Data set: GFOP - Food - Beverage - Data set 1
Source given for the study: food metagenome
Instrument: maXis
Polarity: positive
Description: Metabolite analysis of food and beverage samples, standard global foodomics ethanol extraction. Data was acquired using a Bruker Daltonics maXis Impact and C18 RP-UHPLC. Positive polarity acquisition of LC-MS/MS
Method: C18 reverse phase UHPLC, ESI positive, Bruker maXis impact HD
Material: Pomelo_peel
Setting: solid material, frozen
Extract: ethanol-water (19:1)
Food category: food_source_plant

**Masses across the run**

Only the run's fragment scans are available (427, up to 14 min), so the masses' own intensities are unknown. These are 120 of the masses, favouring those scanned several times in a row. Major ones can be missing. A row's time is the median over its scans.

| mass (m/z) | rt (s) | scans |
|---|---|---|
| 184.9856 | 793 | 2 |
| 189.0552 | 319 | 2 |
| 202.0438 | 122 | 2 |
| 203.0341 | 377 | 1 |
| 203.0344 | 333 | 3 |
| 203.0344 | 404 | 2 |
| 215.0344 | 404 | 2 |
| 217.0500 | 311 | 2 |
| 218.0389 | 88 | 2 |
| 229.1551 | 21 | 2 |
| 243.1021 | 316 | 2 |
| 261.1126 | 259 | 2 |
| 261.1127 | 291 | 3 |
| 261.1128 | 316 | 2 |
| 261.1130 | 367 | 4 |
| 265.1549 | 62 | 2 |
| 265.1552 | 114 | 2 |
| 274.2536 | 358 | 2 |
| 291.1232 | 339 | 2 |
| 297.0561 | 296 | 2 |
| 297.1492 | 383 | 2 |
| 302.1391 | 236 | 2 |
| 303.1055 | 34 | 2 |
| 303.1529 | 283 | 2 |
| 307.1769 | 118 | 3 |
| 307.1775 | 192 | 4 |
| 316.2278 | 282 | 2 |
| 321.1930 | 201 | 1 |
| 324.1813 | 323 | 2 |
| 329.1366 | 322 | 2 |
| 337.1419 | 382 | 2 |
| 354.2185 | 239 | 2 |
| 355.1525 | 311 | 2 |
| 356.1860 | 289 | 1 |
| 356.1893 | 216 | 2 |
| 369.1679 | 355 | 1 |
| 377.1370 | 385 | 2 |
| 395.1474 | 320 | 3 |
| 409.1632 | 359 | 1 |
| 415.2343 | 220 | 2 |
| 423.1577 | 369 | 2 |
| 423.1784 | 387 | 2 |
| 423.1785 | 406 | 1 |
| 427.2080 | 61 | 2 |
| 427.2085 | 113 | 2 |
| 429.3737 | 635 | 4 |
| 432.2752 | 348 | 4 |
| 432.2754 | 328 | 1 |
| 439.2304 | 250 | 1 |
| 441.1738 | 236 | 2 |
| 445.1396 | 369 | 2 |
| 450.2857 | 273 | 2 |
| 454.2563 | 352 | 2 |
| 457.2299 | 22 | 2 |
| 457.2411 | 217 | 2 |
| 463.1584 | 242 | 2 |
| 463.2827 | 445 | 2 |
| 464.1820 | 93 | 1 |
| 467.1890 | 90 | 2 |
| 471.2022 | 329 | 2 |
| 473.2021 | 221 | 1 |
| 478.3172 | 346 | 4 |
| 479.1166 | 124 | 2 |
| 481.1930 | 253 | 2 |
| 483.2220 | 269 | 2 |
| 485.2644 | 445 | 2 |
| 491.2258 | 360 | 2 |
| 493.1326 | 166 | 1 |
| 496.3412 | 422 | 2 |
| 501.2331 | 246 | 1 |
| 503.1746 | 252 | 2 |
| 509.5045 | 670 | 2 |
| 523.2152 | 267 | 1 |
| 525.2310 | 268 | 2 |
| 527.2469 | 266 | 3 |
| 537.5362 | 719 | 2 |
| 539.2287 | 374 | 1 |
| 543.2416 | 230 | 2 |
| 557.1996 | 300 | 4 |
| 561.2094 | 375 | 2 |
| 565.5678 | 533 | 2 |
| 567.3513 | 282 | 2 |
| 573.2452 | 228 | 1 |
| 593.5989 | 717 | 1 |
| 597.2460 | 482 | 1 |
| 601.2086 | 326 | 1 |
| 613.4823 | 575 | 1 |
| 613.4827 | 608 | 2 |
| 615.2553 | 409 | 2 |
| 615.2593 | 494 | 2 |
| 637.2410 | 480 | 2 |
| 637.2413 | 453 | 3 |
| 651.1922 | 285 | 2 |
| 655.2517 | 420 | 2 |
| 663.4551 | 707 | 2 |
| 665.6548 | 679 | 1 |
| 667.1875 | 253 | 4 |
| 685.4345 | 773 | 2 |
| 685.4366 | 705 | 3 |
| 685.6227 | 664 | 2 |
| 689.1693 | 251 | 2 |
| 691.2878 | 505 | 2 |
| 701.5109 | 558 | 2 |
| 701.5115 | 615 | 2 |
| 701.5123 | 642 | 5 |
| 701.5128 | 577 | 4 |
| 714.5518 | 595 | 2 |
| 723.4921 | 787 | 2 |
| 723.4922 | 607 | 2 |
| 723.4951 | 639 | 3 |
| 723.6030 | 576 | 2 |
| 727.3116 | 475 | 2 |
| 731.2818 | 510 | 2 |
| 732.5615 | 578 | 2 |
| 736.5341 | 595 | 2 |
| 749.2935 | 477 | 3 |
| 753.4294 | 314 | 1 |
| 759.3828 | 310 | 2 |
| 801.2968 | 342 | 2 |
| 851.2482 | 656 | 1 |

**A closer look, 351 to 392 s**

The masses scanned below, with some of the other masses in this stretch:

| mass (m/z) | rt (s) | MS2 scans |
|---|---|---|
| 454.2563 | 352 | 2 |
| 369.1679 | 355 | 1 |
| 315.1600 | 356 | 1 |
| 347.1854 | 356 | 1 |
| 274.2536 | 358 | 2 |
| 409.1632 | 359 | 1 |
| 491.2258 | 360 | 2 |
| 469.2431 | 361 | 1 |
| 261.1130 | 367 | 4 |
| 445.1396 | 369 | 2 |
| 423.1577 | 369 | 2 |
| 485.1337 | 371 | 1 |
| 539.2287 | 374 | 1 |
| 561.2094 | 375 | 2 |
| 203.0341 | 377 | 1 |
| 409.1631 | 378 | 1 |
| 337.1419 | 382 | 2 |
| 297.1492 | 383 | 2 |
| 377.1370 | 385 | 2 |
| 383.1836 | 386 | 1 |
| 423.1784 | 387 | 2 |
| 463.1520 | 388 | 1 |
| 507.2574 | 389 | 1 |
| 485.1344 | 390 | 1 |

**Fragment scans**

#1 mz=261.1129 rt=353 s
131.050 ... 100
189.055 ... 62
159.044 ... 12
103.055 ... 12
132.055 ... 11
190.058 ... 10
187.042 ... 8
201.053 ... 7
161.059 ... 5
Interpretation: Ion C15H17O4+, likely [M+H]+ of C15H16O4; structure open.
Peaks: m/z 189.055 C11H9O3+ (loss of C4H8O); m/z 161.059 C10H9O2+; m/z 159.044 C10H7O2+; m/z 131.050 C9H7O+; m/z 103.055 C8H7+
Ranked candidates: 0.13 Meranzin, COc1ccc2ccc(=O)oc2c1CC(O)C(C)(C)O as [M+H-H2O]+; 0.09 Isomeranzin, COc1ccc2ccc(=O)oc2c1CC(=O)C(C)C as [M+H]+; 0.08 Meranzin, COc1ccc2ccc(=O)oc2c1CC1OC1(C)C as [M+H]+; 0.70 none of these

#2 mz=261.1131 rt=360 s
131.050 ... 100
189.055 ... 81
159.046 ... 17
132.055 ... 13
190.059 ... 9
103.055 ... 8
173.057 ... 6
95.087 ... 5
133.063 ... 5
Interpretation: Ion C15H17O4+, likely [M+H]+ of C15H16O4; structure open.
Peaks: m/z 189.055 C11H9O3+ (loss of C4H8O); m/z 131.050 C9H7O+; m/z 103.055 C8H7+
Ranked candidates: 0.13 Meranzin, COc1ccc2ccc(=O)oc2c1CC(O)C(C)(C)O as [M+H-H2O]+; 0.09 Isomeranzin, COc1ccc2ccc(=O)oc2c1CC(=O)C(C)C as [M+H]+; 0.08 Meranzin, COc1ccc2ccc(=O)oc2c1CC1OC1(C)C as [M+H]+; 0.70 none of these

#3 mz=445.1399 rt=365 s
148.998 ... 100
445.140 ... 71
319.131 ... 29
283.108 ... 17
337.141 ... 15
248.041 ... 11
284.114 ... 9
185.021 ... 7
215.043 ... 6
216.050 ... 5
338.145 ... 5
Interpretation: Ion C21H27NaO7P+, likely [M+Na]+ of C21H27O7P; structure open.
Peaks: m/z 445.140 C21H27NaO7P+ precursor; m/z 337.141 C19H22NaO4+; m/z 283.108 C12H21NaO4P+; m/z 148.998 C2H7NaO4P+
Ranked candidates for C21H27O7P [M+Na]+: 0.17 CCOP(=O)(O)OCC(C)=CCCC(C)=CCOc1ccc2ccc(=O)oc2c1 (in silico); 0.83 none of these

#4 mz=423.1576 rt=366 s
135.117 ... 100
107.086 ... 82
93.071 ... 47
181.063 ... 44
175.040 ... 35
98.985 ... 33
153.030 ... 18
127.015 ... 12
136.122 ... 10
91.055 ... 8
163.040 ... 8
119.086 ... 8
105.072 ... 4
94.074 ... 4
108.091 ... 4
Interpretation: Comes out with scan 3, and together they fit one molecule, C21H27O7P, as [M+Na]+ there and [M+H]+ here. So this ion is probably C21H28O7P+.
Peaks: m/z 181.063 C6H14O4P+; m/z 175.040 C10H7O3+; m/z 163.040 C9H7O3+; m/z 135.117 C10H15+; m/z 127.015 C2H8O4P+; m/z 119.086 C9H11+; m/z 107.086 C8H11+; m/z 98.985 H4O4P+; m/z 93.071 C7H9+; m/z 91.055 C7H7+

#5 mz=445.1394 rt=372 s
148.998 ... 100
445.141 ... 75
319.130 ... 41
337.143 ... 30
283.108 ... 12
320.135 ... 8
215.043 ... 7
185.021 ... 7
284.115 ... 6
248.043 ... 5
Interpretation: Ion C21H27NaO7P+, likely [M+Na]+ of C21H27O7P; structure open.
Peaks: m/z 445.141 C21H27NaO7P+ precursor; m/z 337.143 C19H22NaO4+; m/z 283.108 C12H21NaO4P+; m/z 148.998 C2H7NaO4P+
Ranked candidates for C21H27O7P [M+Na]+: 0.17 CCOP(=O)(O)OCC(C)=CCCC(C)=CCOc1ccc2ccc(=O)oc2c1 (in silico); 0.83 none of these

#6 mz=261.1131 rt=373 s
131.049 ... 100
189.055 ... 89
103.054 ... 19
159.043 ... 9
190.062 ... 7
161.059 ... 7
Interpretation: Composition C15H17O4+; not identified further.
Peaks: m/z 189.055 C11H9O3+ (loss of C4H8O); m/z 161.059 C10H9O2+; m/z 131.049 C9H7O+; m/z 103.054 C8H7+

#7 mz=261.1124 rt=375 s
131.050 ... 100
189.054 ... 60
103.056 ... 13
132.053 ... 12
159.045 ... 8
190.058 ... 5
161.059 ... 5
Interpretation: Composition C15H17O4+; not identified further. Class: Coumarins and derivatives.
Peaks: m/z 189.054 C11H9O3+ (loss of C4H8O); m/z 159.045 C10H7O2+; m/z 131.050 C9H7O+

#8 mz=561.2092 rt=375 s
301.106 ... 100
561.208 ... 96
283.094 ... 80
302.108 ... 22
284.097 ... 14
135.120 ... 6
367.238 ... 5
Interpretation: Ion C30H34NaO9+, likely [M+Na]+ of C30H34O9; structure open.
Peaks: m/z 561.208 C30H34NaO9+ precursor; m/z 301.106 C15H18NaO5+; m/z 283.094 C15H16NaO4+
Ranked candidates for C30H34O9 [M+Na]+: 0.22 COc1ccc2c(c1CC(O)C(C)(C)O)OC1(C=C2)OC(Cc2c(OC)ccc3ccc(=O)oc23)C(C)(C)O1; 0.07 COc1ccc2ccc(=O)oc2c1CC(OC(Cc1c(OC)ccc2ccc(=O)oc12)C(C)(C)O)C(C)(C)O (in silico); 0.06 C=C(C(=O)OC1CC(=O)C(C2OC(=O)C(=C)C2CCC(C)=O)=C1C)C(C=C1C(=O)C=CC1(C)O)CCC(C)=O; 0.65 none of these

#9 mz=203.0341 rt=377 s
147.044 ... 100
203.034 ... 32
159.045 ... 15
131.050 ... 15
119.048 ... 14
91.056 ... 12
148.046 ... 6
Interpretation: Ion C11H7O4+, likely [M+H]+ of C11H6O4; structure open.
Peaks: m/z 203.034 C11H7O4+ precursor; m/z 159.045 C10H7O2+ (loss of CO2); m/z 147.044 C9H7O2+ (loss of C2O2); m/z 131.050 C9H7O+ (loss of C2O3)

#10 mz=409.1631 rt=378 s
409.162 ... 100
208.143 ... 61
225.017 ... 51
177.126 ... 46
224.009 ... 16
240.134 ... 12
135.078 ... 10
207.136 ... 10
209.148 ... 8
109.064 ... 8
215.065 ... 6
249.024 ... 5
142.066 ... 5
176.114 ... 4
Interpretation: Composition C22H26NaO6+; not identified further.
Peaks: m/z 409.162 C22H26NaO6+ precursor; m/z 225.017 C11H6NaO4+; m/z 207.136 C11H20NaO2+; m/z 177.126 C10H18NaO+; m/z 135.078 C7H12NaO+; m/z 109.064 C7H9O+

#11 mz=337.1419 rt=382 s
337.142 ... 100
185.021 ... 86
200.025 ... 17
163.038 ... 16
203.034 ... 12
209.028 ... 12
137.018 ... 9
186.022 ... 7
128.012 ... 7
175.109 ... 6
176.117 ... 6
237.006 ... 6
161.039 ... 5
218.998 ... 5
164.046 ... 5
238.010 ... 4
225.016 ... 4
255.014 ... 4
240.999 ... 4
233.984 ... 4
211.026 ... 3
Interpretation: Likely Anisocoumarin h, CC(C)=CC(O)CC(C)=CCOc1ccc2ccc(=O)oc2c1 or a close isomer (C19H22O4, [M+Na]+).
Peaks: m/z 337.142 C19H22NaO4+ precursor; m/z 225.016 C11H6NaO4+; m/z 203.034 C11H7O4+; m/z 185.021 C9H6NaO3+; m/z 163.038 C7H8NaO3+

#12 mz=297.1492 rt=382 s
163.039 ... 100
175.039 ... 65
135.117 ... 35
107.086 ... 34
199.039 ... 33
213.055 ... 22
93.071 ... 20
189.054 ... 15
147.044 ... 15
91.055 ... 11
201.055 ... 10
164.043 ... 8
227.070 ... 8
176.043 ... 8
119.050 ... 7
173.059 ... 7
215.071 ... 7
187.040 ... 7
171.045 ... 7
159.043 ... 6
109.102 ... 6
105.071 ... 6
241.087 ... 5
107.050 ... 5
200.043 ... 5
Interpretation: Composition C19H21O3+; not identified further. May be an in-source fragment.
Peaks: m/z 241.087 C15H13O3+ (loss of C4H8); m/z 227.070 C14H11O3+ (loss of C5H10); m/z 215.071 C13H11O3+ (loss of C6H10); m/z 213.055 C13H9O3+ (loss of C6H12); m/z 201.055 C12H9O3+ (loss of C7H12); m/z 199.039 C12H7O3+ (loss of C7H14); m/z 189.054 C11H9O3+; m/z 187.040 C11H7O3+; m/z 175.039 C10H7O3+; m/z 173.059 C11H9O2+; m/z 171.045 C11H7O2+; m/z 163.039 C9H7O3+; m/z 159.043 C10H7O2+; m/z 147.044 C9H7O2+; m/z 135.117 C10H15+; m/z 119.050 C8H7O+; m/z 109.102 C8H13+; m/z 107.086 C8H11+; m/z 107.050 C7H7O+; m/z 105.071 C8H9+; m/z 93.071 C7H9+; m/z 91.055 C7H7+

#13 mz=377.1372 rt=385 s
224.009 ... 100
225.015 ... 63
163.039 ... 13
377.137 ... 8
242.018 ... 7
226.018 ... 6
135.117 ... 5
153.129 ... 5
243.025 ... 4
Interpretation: Ion C21H22NaO5+, likely [M+Na]+ of C21H22O5; structure open.
Peaks: m/z 377.137 C21H22NaO5+ precursor; m/z 225.015 C11H6NaO4+; m/z 163.039 C9H7O3+; m/z 153.129 C10H17O+; m/z 135.117 C10H15+
Ranked candidates for C21H22O5 [M+Na]+: 0.07 CC(=CCOc1c2occc2cc2ccc(=O)oc12)CCC1OC1(C)C; 0.07 Epoxybergamottin, CC(=CCOc1c2ccoc2cc2oc(=O)ccc12)CCC1OC1(C)C; 0.05 Lansiumarin C, C=C(C)C(O)CCC(C)=CCOc1c2occc2cc2ccc(=O)oc12; 0.03 CC(=CCOc1c2occc2cc2ccc(=O)oc12)CCCC1(C)CO1; 0.03 CC=C(COc1c2ccoc2cc2oc(=O)ccc12)CC(O)C=C(C)C; 0.75 none of these

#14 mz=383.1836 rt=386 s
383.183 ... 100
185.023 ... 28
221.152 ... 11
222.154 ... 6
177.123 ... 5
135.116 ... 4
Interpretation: Tentative composition C21H28NaO5+. This ion alone may not settle the call.

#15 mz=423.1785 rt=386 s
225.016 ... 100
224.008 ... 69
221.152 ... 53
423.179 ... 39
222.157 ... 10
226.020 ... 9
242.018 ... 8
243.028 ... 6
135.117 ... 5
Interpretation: Ion C23H28NaO6+, likely [M+Na]+ of C23H28O6; structure open.
Peaks: m/z 423.179 C23H28NaO6+ precursor; m/z 243.028 C11H8NaO5+; m/z 225.016 C11H6NaO4+; m/z 221.152 C12H22NaO2+; m/z 135.117 C10H15+
Ranked candidates for C23H28O6 [M+Na]+: 0.28 CCOC(CCC(C)=CCOc1c2occc2cc2ccc(=O)oc12)C(C)(C)O; 0.07 CCOC(C)(C)C(O)CCC(C)=CCOc1c2occc2cc2ccc(=O)oc12 (in silico); 0.65 none of these

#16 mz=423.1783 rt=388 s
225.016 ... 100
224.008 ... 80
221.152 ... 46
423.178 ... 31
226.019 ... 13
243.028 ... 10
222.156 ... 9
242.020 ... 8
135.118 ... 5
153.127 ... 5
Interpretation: Ion C23H28NaO6+, likely [M+Na]+ of C23H28O6; structure open.
Peaks: m/z 423.178 C23H28NaO6+ precursor; m/z 243.028 C11H8NaO5+; m/z 225.016 C11H6NaO4+; m/z 221.152 C12H22NaO2+; m/z 153.127 C10H17O+; m/z 135.118 C10H15+
Ranked candidates for C23H28O6 [M+Na]+: 0.28 CCOC(CCC(C)=CCOc1c2occc2cc2ccc(=O)oc12)C(C)(C)O; 0.07 CCOC(C)(C)C(O)CCC(C)=CCOc1c2occc2cc2ccc(=O)oc12 (in silico); 0.65 none of these

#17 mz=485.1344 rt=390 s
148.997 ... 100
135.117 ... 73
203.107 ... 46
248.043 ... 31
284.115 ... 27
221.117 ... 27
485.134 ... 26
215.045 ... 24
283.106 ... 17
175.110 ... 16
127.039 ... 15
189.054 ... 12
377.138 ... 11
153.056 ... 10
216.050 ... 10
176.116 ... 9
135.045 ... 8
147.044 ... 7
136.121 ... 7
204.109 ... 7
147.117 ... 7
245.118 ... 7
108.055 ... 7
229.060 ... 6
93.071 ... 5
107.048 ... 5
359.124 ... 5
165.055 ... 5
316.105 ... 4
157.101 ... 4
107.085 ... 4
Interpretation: Small ions: 147.117 C11H15+, 135.117 C10H15+.

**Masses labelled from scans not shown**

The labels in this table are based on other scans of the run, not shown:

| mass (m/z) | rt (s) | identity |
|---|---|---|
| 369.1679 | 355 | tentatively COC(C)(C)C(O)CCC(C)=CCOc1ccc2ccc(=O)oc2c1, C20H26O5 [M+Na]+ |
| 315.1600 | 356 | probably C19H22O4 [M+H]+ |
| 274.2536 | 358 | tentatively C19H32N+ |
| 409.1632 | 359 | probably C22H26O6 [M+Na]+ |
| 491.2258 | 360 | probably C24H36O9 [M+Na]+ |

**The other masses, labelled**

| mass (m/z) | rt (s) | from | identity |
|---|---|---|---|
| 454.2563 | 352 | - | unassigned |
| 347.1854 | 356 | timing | probably [M+H]+ of the molecule that gives 369.1679 (tentatively COC(C)(C)C(O)CCC(C)=CCOc1ccc2ccc(=O)oc2c1) |
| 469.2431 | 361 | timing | probably [M+H]+ of the molecule that gives 491.2258 (C24H36O9) |
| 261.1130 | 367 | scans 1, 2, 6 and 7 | probably C15H16O4 [M+H]+ |
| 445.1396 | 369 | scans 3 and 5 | probably C21H27O7P [M+Na]+ |
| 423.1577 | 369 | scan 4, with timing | probably [M+H]+ of the molecule that gives 445.1396 (C21H27O7P) |
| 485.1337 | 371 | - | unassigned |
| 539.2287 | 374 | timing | probably [M+H]+ of the molecule that gives 561.2094 (C30H34O9) |
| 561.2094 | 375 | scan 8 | probably C30H34O9 [M+Na]+ |
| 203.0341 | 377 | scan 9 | probably C11H6O4 [M+H]+ |
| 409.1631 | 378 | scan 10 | C22H26NaO6+ |
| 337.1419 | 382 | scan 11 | likely Anisocoumarin h or an isomer, C19H22O4 [M+Na]+ |
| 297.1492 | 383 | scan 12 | C19H21O3+ |
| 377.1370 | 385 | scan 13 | probably C21H22O5 [M+Na]+ |
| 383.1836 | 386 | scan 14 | tentatively C21H28NaO5+ |
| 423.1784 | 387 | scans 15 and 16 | probably C23H28O6 [M+Na]+ |
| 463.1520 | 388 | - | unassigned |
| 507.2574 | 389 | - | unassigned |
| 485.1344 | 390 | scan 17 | unassigned |

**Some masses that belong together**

- At 355 s, 2 masses probably come from one molecule, tentatively COC(C)(C)C(O)CCC(C)=CCOc1ccc2ccc(=O)oc2c1 (C20H26O5): 369.1679 [M+Na]+ and 347.1854 [M+H]+.
- At 360 s, 2 masses probably come from one molecule, C24H36O9: 491.2258 [M+Na]+ and 469.2431 [M+H]+.
- At 369 s, 2 masses probably come from one molecule, C21H27O7P: 445.1396 [M+Na]+ and 423.1577 [M+H]+.
- At 375 s, 2 masses probably come from one molecule, C30H34O9: 561.2094 [M+Na]+ and 539.2287 [M+H]+.